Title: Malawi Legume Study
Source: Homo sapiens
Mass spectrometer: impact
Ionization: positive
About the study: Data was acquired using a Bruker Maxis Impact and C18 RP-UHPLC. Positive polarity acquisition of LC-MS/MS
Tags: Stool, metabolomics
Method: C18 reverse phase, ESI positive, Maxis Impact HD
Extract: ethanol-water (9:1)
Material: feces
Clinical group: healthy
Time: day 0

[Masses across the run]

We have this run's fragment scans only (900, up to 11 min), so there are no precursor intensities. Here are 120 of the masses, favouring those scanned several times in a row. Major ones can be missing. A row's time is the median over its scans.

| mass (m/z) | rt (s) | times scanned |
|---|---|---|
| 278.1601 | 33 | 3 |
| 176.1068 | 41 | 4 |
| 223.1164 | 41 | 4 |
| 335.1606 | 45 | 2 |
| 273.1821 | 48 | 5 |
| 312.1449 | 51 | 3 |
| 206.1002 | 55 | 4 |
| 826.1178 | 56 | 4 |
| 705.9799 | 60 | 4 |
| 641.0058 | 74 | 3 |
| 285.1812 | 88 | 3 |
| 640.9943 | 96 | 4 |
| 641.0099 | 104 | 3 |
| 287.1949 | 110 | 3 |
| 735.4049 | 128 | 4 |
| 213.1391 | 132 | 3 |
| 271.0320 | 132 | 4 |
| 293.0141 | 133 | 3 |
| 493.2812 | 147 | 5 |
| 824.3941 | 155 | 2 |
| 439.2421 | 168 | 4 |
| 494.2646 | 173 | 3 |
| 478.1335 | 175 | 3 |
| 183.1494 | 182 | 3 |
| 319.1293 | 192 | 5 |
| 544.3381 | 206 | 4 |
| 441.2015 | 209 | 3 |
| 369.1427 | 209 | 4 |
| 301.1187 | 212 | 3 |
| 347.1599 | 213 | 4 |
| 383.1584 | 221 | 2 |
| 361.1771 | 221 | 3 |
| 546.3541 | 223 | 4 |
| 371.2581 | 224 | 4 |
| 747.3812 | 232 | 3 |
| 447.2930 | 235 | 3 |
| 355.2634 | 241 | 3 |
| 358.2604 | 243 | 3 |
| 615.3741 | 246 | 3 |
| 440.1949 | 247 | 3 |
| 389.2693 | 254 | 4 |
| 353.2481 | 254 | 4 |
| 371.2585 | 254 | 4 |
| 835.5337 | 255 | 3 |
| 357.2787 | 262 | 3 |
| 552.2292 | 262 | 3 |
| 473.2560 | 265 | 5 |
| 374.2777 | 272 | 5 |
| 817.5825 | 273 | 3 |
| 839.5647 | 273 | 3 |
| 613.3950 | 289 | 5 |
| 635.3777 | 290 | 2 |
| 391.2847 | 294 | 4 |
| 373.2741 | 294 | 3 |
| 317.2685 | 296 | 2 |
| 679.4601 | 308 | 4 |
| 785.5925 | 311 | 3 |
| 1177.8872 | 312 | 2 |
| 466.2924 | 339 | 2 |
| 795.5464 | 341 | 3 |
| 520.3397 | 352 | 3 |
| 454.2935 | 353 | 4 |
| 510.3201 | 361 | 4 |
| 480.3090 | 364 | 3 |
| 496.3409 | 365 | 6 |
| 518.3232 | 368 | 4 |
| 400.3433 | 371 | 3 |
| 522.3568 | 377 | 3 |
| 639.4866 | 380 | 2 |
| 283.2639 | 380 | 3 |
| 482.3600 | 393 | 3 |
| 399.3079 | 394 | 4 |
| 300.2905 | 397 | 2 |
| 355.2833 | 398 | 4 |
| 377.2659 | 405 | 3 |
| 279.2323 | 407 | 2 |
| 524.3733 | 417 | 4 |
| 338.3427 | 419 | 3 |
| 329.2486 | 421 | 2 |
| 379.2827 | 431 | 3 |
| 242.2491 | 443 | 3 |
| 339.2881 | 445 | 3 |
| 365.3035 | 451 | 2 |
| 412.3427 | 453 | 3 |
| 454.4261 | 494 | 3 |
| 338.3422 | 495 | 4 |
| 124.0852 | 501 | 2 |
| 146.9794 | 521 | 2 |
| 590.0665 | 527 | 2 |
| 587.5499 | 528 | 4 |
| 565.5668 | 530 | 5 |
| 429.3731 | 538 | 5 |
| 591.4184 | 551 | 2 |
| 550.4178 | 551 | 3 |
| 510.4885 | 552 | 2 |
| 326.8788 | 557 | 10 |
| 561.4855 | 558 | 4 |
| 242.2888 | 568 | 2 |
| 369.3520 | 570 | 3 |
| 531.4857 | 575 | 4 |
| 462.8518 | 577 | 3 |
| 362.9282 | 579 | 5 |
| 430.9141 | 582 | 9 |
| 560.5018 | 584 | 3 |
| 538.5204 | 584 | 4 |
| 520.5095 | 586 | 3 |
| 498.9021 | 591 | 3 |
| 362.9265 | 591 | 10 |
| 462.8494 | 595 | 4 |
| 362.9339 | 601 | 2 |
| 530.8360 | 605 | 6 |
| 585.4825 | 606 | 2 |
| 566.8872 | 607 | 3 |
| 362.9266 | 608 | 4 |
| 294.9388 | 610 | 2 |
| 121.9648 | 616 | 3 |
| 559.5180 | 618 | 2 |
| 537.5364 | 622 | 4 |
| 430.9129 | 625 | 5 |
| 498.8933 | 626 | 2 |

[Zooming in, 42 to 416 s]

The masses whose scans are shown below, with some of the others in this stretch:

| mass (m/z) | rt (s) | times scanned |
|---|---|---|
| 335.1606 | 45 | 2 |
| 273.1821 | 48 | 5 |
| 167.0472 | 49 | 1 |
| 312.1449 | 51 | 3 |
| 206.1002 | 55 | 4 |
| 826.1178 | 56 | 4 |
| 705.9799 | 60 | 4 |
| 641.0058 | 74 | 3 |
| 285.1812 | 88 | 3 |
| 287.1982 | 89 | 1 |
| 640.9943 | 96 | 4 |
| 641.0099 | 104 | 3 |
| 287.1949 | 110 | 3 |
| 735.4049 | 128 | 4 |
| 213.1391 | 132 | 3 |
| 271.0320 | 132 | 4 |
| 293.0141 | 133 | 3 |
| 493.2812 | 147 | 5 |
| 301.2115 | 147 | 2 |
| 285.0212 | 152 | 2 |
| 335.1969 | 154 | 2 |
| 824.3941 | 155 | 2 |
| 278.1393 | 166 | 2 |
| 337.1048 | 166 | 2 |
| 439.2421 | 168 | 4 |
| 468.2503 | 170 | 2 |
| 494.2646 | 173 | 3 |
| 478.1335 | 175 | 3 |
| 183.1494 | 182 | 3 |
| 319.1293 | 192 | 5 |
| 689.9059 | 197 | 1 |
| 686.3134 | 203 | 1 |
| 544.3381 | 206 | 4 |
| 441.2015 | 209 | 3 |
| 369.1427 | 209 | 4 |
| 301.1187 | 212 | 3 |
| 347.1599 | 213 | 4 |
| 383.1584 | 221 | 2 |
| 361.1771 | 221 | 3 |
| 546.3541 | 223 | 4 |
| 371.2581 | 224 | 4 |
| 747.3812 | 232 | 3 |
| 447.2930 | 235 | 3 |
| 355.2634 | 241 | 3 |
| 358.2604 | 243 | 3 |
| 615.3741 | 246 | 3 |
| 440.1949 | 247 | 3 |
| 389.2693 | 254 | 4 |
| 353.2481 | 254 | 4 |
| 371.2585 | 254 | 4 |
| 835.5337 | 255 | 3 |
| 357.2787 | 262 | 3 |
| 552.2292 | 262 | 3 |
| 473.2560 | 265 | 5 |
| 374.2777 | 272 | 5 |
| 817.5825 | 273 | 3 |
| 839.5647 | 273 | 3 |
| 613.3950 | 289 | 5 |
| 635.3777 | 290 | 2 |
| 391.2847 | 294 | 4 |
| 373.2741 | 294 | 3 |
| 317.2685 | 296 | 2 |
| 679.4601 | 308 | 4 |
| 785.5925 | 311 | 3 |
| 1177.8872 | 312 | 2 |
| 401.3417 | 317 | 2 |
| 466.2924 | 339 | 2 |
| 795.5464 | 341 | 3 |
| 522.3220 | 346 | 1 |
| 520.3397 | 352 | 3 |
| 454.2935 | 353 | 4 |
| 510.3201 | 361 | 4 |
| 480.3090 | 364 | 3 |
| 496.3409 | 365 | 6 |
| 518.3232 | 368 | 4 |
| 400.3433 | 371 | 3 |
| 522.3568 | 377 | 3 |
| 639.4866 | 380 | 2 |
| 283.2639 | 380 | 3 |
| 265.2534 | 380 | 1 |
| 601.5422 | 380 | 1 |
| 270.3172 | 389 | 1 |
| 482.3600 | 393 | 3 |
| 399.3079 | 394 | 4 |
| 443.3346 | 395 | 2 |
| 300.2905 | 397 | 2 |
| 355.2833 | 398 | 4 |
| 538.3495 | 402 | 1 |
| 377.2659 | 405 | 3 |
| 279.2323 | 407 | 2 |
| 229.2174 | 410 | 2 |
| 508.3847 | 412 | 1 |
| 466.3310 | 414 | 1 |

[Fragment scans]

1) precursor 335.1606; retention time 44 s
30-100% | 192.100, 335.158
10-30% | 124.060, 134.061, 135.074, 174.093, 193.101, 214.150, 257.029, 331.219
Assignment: Tentative formulas, best first: C17H23N2O5+, score 0.09.

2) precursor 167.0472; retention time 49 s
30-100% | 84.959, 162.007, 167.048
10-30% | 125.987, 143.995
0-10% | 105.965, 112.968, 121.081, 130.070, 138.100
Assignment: Probably not a sample metabolite as such: calcium adduct ion, CaC4H12N2ONa+. Confidence 0.62.

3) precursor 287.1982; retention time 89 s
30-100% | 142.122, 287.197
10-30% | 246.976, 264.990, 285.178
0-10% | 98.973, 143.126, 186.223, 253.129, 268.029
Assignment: Ion C14H27N2O4+, likely [M+H]+ of C14H26N2O4; structure open. A better scan would help confirm this. Confidence 0.74.
Peak assignments: 142.122 C8H16NO+ (C6H11NO3 lost); 287.197 precursor

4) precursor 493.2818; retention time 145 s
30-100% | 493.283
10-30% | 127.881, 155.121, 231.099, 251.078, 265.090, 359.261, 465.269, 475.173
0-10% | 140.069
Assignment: Composition C28H37N4O4+; not identified further. A better scan would help confirm this.

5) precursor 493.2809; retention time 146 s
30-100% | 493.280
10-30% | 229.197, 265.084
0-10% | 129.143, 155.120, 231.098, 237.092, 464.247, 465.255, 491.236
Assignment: [M+H]+ of C28H36N4O4; a weak lead is O=C1C2c3cc(ccc3OC2c2ccc(O)cc2)C2CC(O)=NCCCN1CCCCNCCCN2 or something close to it. A better scan would help confirm this. Confidence 0.51.
Peak assignments: 229.197 C17H25+; 237.092 C16H13O2+; 493.280 precursor
Possible structures for C28H36N4O4 [M+H]+ (probability): O=C1C2c3cc(ccc3OC2c2ccc(O)cc2)C2CC(O)=NCCCN1CCCCNCCCN2 0.34; O=C1CC2NCCCNCCCCN(CCCN1)C(=O)C1c3c(cccc32)OC1c1ccc(O)cc1 0.10; O=C1CC2NCCCNCCCCN(CCCN1)C(=O)C=Cc1ccc(O)c(c1)Oc1ccc2cc1 0.05; not listed 0.51

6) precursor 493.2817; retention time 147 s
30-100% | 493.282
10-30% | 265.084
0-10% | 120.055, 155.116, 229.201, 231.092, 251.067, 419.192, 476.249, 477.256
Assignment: [M+H]+ of C28H36N4O4; a weak lead is O=C1C2c3cc(ccc3OC2c2ccc(O)cc2)C2CC(O)=NCCCN1CCCCNCCCN2 or something close to it. A better scan would help confirm this. Confidence 0.51.
Peak assignments: 120.055 C6H6N3+; 229.201 C11H25N4O+; 231.092 C16H11N2+; 493.282 precursor
Possible structures for C28H36N4O4 [M+H]+ (probability): O=C1C2c3cc(ccc3OC2c2ccc(O)cc2)C2CC(O)=NCCCN1CCCCNCCCN2 0.34; O=C1CC2NCCCNCCCCN(CCCN1)C(=O)C1c3c(cccc32)OC1c1ccc(O)cc1 0.10; O=C1CC2NCCCNCCCCN(CCCN1)C(=O)C=Cc1ccc(O)c(c1)Oc1ccc2cc1 0.05; not listed 0.51

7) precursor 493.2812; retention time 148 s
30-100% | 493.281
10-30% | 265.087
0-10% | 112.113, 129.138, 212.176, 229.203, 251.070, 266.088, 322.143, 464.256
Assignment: Ion C28H37N4O4+, likely [M+H]+ of C28H36N4O4; structure open. Confidence 0.88.
Peak assignments: 112.113 C7H14N+; 129.138 C7H17N2+; 212.176 C11H22N3O+; 229.203 C11H25N4O+; 251.070 C16H11O3+; 265.087 C17H13O3+; 322.143 C20H20NO3+ (C8H17N3O lost); 464.256 C27H34N3O4+ (CH3N lost); 493.281 precursor
Possible structures for C28H36N4O4 [M+H]+ (probability): O=C1C2c3cc(ccc3OC2c2ccc(O)cc2)C2CC(O)=NCCCN1CCCCNCCCN2 0.27; O=C1CC2NCCCNCCCCN(CCCN1)C(=O)C=Cc1ccc(O)c(c1)Oc1ccc2cc1 0.15; O=C1CC2NCCCNCCCCN(CCCN1)C(=O)C1c3c(cccc32)OC1c1ccc(O)cc1 0.14; not listed 0.44

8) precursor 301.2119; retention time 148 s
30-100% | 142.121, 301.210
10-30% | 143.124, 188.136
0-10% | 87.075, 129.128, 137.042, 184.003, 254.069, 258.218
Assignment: Tentative composition C15H29N2O4+.

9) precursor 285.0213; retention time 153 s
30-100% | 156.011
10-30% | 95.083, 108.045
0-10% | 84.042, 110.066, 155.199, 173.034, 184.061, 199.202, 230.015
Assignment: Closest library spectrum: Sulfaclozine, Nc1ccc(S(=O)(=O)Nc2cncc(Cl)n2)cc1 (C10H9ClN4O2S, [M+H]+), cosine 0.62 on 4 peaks; too weak to name it.

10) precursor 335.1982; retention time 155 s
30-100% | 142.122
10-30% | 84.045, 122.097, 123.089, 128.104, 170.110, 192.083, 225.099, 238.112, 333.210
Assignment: Tentative composition C18H27N2O4+. A better scan would help confirm this. Confidence 0.73.
Peak assignments: 84.045 C4H6NO+; 122.097 C8H12N+; 142.122 C8H16NO+ (C10H11NO3 lost)

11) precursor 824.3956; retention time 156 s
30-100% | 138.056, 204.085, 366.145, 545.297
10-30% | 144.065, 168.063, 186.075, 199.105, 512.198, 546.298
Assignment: By mass alone: 138.056 C7H8NO2+.

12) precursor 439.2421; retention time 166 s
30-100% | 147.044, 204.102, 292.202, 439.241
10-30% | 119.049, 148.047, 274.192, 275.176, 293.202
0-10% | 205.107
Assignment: Likely Dicoumaroyl Spermidine, O=C(C=Cc1ccc(O)cc1)NCCCCNCCCNC(=O)C=Cc1ccc(O)cc1 or a close isomer (C25H31N3O4, [M+H]+). The selected precursor is its M+1 isotope peak. Confidence 0.74.

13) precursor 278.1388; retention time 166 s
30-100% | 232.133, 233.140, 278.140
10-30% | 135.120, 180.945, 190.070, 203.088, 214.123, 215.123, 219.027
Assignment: Ion C15H20NO4+, likely [M+H]+ of C15H19NO4; structure open. Confidence 0.86.
Peak assignments: 214.123 C14H16NO+ (CH2O2 + H2O lost); 232.133 C14H18NO2+ (CH2O2 lost); 278.140 precursor

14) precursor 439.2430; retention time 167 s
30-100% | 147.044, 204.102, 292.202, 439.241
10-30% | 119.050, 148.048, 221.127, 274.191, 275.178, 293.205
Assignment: Likely Dicoumaroyl Spermidine, O=C(C=Cc1ccc(O)cc1)NCCCCNCCCNC(=O)C=Cc1ccc(O)cc1 or a close isomer (C25H31N3O4, [M+H]+). The selected precursor is its M+1 isotope peak. Confidence 0.74.

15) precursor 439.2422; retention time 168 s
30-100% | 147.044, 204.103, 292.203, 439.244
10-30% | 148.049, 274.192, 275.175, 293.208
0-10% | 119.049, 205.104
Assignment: Likely Dicoumaroyl Spermidine, O=C(C=Cc1ccc(O)cc1)NCCCCNCCCNC(=O)C=Cc1ccc(O)cc1 or a close isomer (C25H31N3O4, [M+H]+). The selected precursor is its M+1 isotope peak. Confidence 0.73.

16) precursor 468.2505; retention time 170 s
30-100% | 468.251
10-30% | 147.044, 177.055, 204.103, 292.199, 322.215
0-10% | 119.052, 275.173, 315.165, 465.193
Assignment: [M+H]+ of C26H33N3O5; a weak lead is COc1cc(C=CC(=O)NCCCCNCCCNC(=O)C=Cc2ccc(O)cc2)ccc1O or something close to it. Confidence 0.51.
Peak assignments: 147.044 C9H7O2+; 177.055 C10H9O3+; 204.103 C12H14NO2+; 468.251 precursor
Possible structures for C26H33N3O5 [M+H]+ (probability): COc1cc(C=CC(=O)NCCCCNCCCNC(=O)C=Cc2ccc(O)cc2)ccc1O 0.24; COc1cc(C=CC(=O)N(CCCCN)CCCNC(=O)C=Cc2ccc(O)cc2)ccc1O 0.15; COc1cc(C=CC(=O)NCCCNCCCCNC(=O)C=Cc2ccc(O)cc2)ccc1O 0.10; COc1cc(C=CC(=O)N(CCCN)CCCCNC(=O)C=Cc2ccc(O)cc2)ccc1O 0.07; COc1cc(C=CC(=O)NCCCN(CCCCN)C(=O)C=Cc2ccc(O)cc2)ccc1O 0.06; not listed 0.38

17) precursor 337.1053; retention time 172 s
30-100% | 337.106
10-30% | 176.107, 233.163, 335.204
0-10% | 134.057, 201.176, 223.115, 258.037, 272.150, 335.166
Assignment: Composition C18H18NaO5+; not identified further. This ion alone may not settle the call.

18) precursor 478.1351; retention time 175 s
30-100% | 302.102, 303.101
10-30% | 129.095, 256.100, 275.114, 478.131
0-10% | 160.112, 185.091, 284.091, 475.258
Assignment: Tentative composition C22H24NO11+. Confidence 0.53.
Peak assignments: 160.112 C11H14N+; 275.114 C12H19O7+; 284.091 C16H14NO4+ (C6H10O7 lost); 302.102 C16H16NO5+ (C6H8O6 lost); 303.101 C20H15O3+; 478.131 precursor

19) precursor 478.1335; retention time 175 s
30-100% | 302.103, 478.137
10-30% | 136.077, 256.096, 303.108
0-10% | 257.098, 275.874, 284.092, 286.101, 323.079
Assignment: Tentative composition C22H24NO11+. A better scan would help confirm this. Confidence 0.73.
Peak assignments: 256.096 C15H14NO3+; 284.092 C16H14NO4+ (C6H10O7 lost); 302.103 C16H16NO5+ (C6H8O6 lost); 478.137 precursor

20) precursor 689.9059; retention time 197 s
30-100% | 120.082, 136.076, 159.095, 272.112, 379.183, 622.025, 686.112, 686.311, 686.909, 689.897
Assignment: By mass alone: 120.082 C8H10N+.

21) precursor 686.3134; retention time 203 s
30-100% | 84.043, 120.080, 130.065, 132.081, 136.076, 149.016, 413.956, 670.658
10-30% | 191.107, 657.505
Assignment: By mass alone: 132.081 C9H10N+, 130.065 C9H8N+.

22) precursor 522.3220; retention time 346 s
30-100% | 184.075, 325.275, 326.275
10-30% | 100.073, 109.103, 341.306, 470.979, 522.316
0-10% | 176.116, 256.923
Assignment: Unknown.

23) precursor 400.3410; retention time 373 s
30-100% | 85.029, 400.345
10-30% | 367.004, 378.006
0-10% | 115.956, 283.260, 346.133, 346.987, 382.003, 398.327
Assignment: Tentative composition C23H46NO4+.

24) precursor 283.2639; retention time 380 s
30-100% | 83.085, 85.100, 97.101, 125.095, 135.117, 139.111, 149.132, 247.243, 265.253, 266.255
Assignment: Composition C18H35O2+; not identified further. Confidence 1.00.
Peak assignments: 83.085 C6H11+; 97.101 C7H13+ (C11H22O2 lost); 125.095 C8H13O+ (C10H22O lost); 135.117 C10H15+; 139.111 C9H15O+ (C9H20O lost); 149.132 C11H17+; 247.243 C18H31+ (2 H2O lost); 265.253 C18H33O+ (H2O lost)

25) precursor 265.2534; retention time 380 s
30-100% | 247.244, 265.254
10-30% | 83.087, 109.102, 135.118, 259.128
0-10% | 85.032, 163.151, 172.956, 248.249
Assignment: Composition C18H33O+; not identified further.

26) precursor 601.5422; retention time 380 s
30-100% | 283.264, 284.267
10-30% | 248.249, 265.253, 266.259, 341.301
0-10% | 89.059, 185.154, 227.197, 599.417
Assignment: Tentative composition C36H73O6+. Confidence 0.78.
Peak assignments: 185.154 C11H21O2+; 265.253 C18H33O+; 283.264 C18H35O2+

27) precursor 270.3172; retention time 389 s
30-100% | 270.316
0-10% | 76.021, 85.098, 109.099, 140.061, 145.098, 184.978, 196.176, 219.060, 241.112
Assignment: Composition C18H40N+; not identified further. A better scan would help confirm this.

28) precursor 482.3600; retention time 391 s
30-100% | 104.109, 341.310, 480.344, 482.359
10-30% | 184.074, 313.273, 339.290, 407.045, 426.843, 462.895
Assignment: Composition C24H53NO6P+; not identified further. A better scan would help confirm this.

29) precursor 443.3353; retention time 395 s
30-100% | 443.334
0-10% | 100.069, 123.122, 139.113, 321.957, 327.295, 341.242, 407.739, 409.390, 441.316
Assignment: Tentative composition C23H48NaO6+. This ion alone may not settle the call.

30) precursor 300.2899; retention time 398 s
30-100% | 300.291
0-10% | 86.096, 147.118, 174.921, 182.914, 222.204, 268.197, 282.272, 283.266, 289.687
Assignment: Composition C18H38NO2+; not identified further.

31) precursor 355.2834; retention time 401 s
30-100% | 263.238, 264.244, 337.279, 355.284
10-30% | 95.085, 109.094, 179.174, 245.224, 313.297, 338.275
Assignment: Tentatively the lipid MG 18:2 (C21H38O4, [M+H]+).

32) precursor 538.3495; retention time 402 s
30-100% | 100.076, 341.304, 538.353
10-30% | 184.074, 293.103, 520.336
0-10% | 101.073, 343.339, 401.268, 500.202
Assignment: Tentative composition C26H53NO8P+. Confidence 0.75. Class: Glycerophospholipids.
Peak assignments: 100.076 C5H10NO+; 184.074 C5H15NO4P+; 341.304 C21H41O3+ (C5H12NO5P lost); 520.336 C26H51NO7P+ (H2O lost); 538.353 precursor
Possible structures for C26H52NO8P [M+H]+ (probability): CCCCCCCCCCCCCCCCCC(=O)OCC(O)COP(=O)(O)OCCNC(=O)CC 0.39; not listed 0.61

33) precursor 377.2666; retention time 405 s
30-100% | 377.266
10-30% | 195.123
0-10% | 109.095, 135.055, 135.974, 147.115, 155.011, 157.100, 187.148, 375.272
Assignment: Tentative composition C23H37O4+. A better scan would help confirm this.

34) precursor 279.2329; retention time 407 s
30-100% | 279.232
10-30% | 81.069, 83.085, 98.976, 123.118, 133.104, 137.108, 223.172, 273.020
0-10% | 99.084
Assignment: Tentative composition C18H31O2+.

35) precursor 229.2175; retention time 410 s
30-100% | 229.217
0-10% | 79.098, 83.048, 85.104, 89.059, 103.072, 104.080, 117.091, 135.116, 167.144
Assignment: Tentative composition C14H29O2+.

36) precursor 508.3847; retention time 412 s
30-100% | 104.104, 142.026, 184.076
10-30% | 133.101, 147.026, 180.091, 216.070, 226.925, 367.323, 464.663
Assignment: By mass alone: 133.101 C10H13+.

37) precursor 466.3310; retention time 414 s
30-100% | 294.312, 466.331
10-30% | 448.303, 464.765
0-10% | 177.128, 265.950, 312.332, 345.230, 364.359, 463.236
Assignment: Composition C23H49NO6P+; not identified further. A better scan would help confirm this.

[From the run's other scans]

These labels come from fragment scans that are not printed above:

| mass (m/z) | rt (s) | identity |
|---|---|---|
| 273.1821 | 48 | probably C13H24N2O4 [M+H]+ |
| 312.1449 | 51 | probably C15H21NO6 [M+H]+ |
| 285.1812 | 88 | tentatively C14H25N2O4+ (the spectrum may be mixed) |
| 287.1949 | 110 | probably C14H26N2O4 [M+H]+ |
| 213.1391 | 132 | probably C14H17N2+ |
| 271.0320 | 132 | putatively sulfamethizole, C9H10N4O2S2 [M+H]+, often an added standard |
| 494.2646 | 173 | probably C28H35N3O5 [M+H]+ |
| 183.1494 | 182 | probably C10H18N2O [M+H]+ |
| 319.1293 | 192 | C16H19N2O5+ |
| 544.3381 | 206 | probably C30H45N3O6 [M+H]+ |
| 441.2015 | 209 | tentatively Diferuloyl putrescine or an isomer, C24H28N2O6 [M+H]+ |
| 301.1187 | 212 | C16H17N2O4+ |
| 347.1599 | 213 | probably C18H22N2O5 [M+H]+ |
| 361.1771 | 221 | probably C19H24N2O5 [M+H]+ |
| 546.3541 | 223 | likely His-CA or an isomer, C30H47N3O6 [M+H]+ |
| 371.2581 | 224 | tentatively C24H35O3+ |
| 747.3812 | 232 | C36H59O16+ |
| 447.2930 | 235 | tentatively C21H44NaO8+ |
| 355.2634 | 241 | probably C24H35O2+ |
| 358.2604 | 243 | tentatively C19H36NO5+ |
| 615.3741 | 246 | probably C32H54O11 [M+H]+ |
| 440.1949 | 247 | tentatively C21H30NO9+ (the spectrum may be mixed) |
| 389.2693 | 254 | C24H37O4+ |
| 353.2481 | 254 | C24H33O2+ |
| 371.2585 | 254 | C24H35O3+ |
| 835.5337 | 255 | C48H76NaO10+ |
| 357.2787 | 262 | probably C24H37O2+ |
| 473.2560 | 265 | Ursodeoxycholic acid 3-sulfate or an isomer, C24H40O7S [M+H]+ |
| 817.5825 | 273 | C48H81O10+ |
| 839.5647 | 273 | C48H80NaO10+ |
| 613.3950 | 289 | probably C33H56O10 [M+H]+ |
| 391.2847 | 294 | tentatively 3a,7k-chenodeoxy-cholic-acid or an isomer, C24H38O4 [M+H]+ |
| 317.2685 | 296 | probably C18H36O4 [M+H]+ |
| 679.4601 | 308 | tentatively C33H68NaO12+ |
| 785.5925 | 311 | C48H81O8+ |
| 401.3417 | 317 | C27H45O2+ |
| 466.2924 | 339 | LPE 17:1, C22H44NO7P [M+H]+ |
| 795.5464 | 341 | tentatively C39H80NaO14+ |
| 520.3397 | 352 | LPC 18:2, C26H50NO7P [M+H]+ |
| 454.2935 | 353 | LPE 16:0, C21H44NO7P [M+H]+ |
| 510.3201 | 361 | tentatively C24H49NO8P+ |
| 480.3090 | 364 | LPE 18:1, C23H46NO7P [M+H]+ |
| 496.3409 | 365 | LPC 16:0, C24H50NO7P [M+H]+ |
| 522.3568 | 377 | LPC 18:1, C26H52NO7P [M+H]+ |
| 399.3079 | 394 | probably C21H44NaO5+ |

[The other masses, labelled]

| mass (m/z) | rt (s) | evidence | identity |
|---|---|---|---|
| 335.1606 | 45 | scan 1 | no label |
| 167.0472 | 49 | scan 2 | probably a calcium adduct ion |
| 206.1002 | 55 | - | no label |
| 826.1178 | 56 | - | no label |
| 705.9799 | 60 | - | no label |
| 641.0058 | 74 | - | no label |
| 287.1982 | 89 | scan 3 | probably C14H26N2O4 [M+H]+ |
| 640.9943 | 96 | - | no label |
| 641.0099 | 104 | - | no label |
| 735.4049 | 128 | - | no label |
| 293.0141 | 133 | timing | probably [M+Na]+ of the molecule that gives 271.0320 (putatively sulfamethizole), often an added standard |
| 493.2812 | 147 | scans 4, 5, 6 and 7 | tentatively O=C1C2c3cc(ccc3OC2c2ccc(O)cc2)C2CC(O)=NCCCN1CCCCNCCCN2 or an isomer, C28H36N4O4 [M+H]+ |
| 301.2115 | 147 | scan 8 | tentatively C15H29N2O4+ |
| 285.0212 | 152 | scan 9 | no label |
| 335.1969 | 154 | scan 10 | tentatively C18H27N2O4+ |
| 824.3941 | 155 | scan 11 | no label |
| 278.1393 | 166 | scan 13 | probably C15H19NO4 [M+H]+ |
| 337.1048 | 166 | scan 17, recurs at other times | probably C18H18NaO5+ (perhaps background, or a peak's tail) |
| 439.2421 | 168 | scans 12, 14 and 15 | perhaps an isotope peak of C25H32N3O4+ |
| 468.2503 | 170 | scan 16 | tentatively COc1cc(C=CC(=O)NCCCCNCCCNC(=O)C=Cc2ccc(O)cc2)ccc1O or an isomer, C26H33N3O5 [M+H]+ |
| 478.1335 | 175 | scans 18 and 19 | tentatively C22H24NO11+ |
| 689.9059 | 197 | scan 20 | no label |
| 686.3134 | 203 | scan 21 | no label |
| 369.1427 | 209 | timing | probably [M+Na]+ of the molecule that gives 347.1599 (C18H22N2O5) |
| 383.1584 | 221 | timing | probably [M+Na]+ of the molecule that gives 361.1771 (C19H24N2O5) |
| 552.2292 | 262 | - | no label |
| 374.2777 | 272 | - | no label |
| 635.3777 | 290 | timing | probably [M+Na]+ of the molecule that gives 613.3950 (C33H56O10) |
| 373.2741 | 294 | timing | probably [M+H-H2O]+ of the molecule that gives 391.2847 (tentatively 3a,7k-chenodeoxy-cholic-acid or an isomer) |
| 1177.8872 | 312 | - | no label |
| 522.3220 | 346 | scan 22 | no label |
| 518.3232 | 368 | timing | probably [M+Na]+ of the molecule that gives 496.3409 (LPC 16:0) |
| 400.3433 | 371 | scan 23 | tentatively C23H46NO4+ |
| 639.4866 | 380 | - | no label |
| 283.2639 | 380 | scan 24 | C18H35O2+ |
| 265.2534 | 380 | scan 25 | probably C18H33O+ |
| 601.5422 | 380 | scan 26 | tentatively C36H73O6+ |
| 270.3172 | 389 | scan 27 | probably C18H40N+ |
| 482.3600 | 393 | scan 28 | probably C24H53NO6P+ |
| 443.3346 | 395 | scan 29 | tentatively C23H48NaO6+ |
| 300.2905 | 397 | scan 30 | probably C18H38NO2+ |
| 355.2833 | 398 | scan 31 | tentatively MG 18:2, C21H38O4 [M+H]+ |
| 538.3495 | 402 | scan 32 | tentatively C26H53NO8P+ |
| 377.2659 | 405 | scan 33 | tentatively C23H37O4+ |
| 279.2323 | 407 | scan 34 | tentatively C18H31O2+ |
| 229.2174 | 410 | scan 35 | tentatively C14H29O2+ |
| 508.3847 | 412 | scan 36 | no label |
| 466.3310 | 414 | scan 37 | probably C23H49NO6P+ |

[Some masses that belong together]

- At 132 s, 2 masses probably come from one molecule, putatively sulfamethizole (C9H10N4O2S2), often an added standard: 271.0320 [M+H]+ and 293.0141 [M+Na]+.
- At 213 s, 2 masses probably come from one molecule, C18H22N2O5: 347.1599 [M+H]+ and 369.1427 [M+Na]+.
- At 221 s, 2 masses probably come from one molecule, C19H24N2O5: 361.1771 [M+H]+ and 383.1584 [M+Na]+.
- At 289 s, 2 masses probably come from one molecule, C33H56O10: 613.3950 [M+H]+ and 635.3777 [M+Na]+.
- At 294 s, 2 masses probably come from one molecule, tentatively 3a,7k-chenodeoxy-cholic-acid or an isomer (C24H38O4): 391.2847 [M+H]+ and 373.2741 [M+H-H2O]+.
- At 365 s, 2 masses probably come from one molecule, LPC 16:0 (C24H50NO7P): 496.3409 [M+H]+ and 518.3232 [M+Na]+.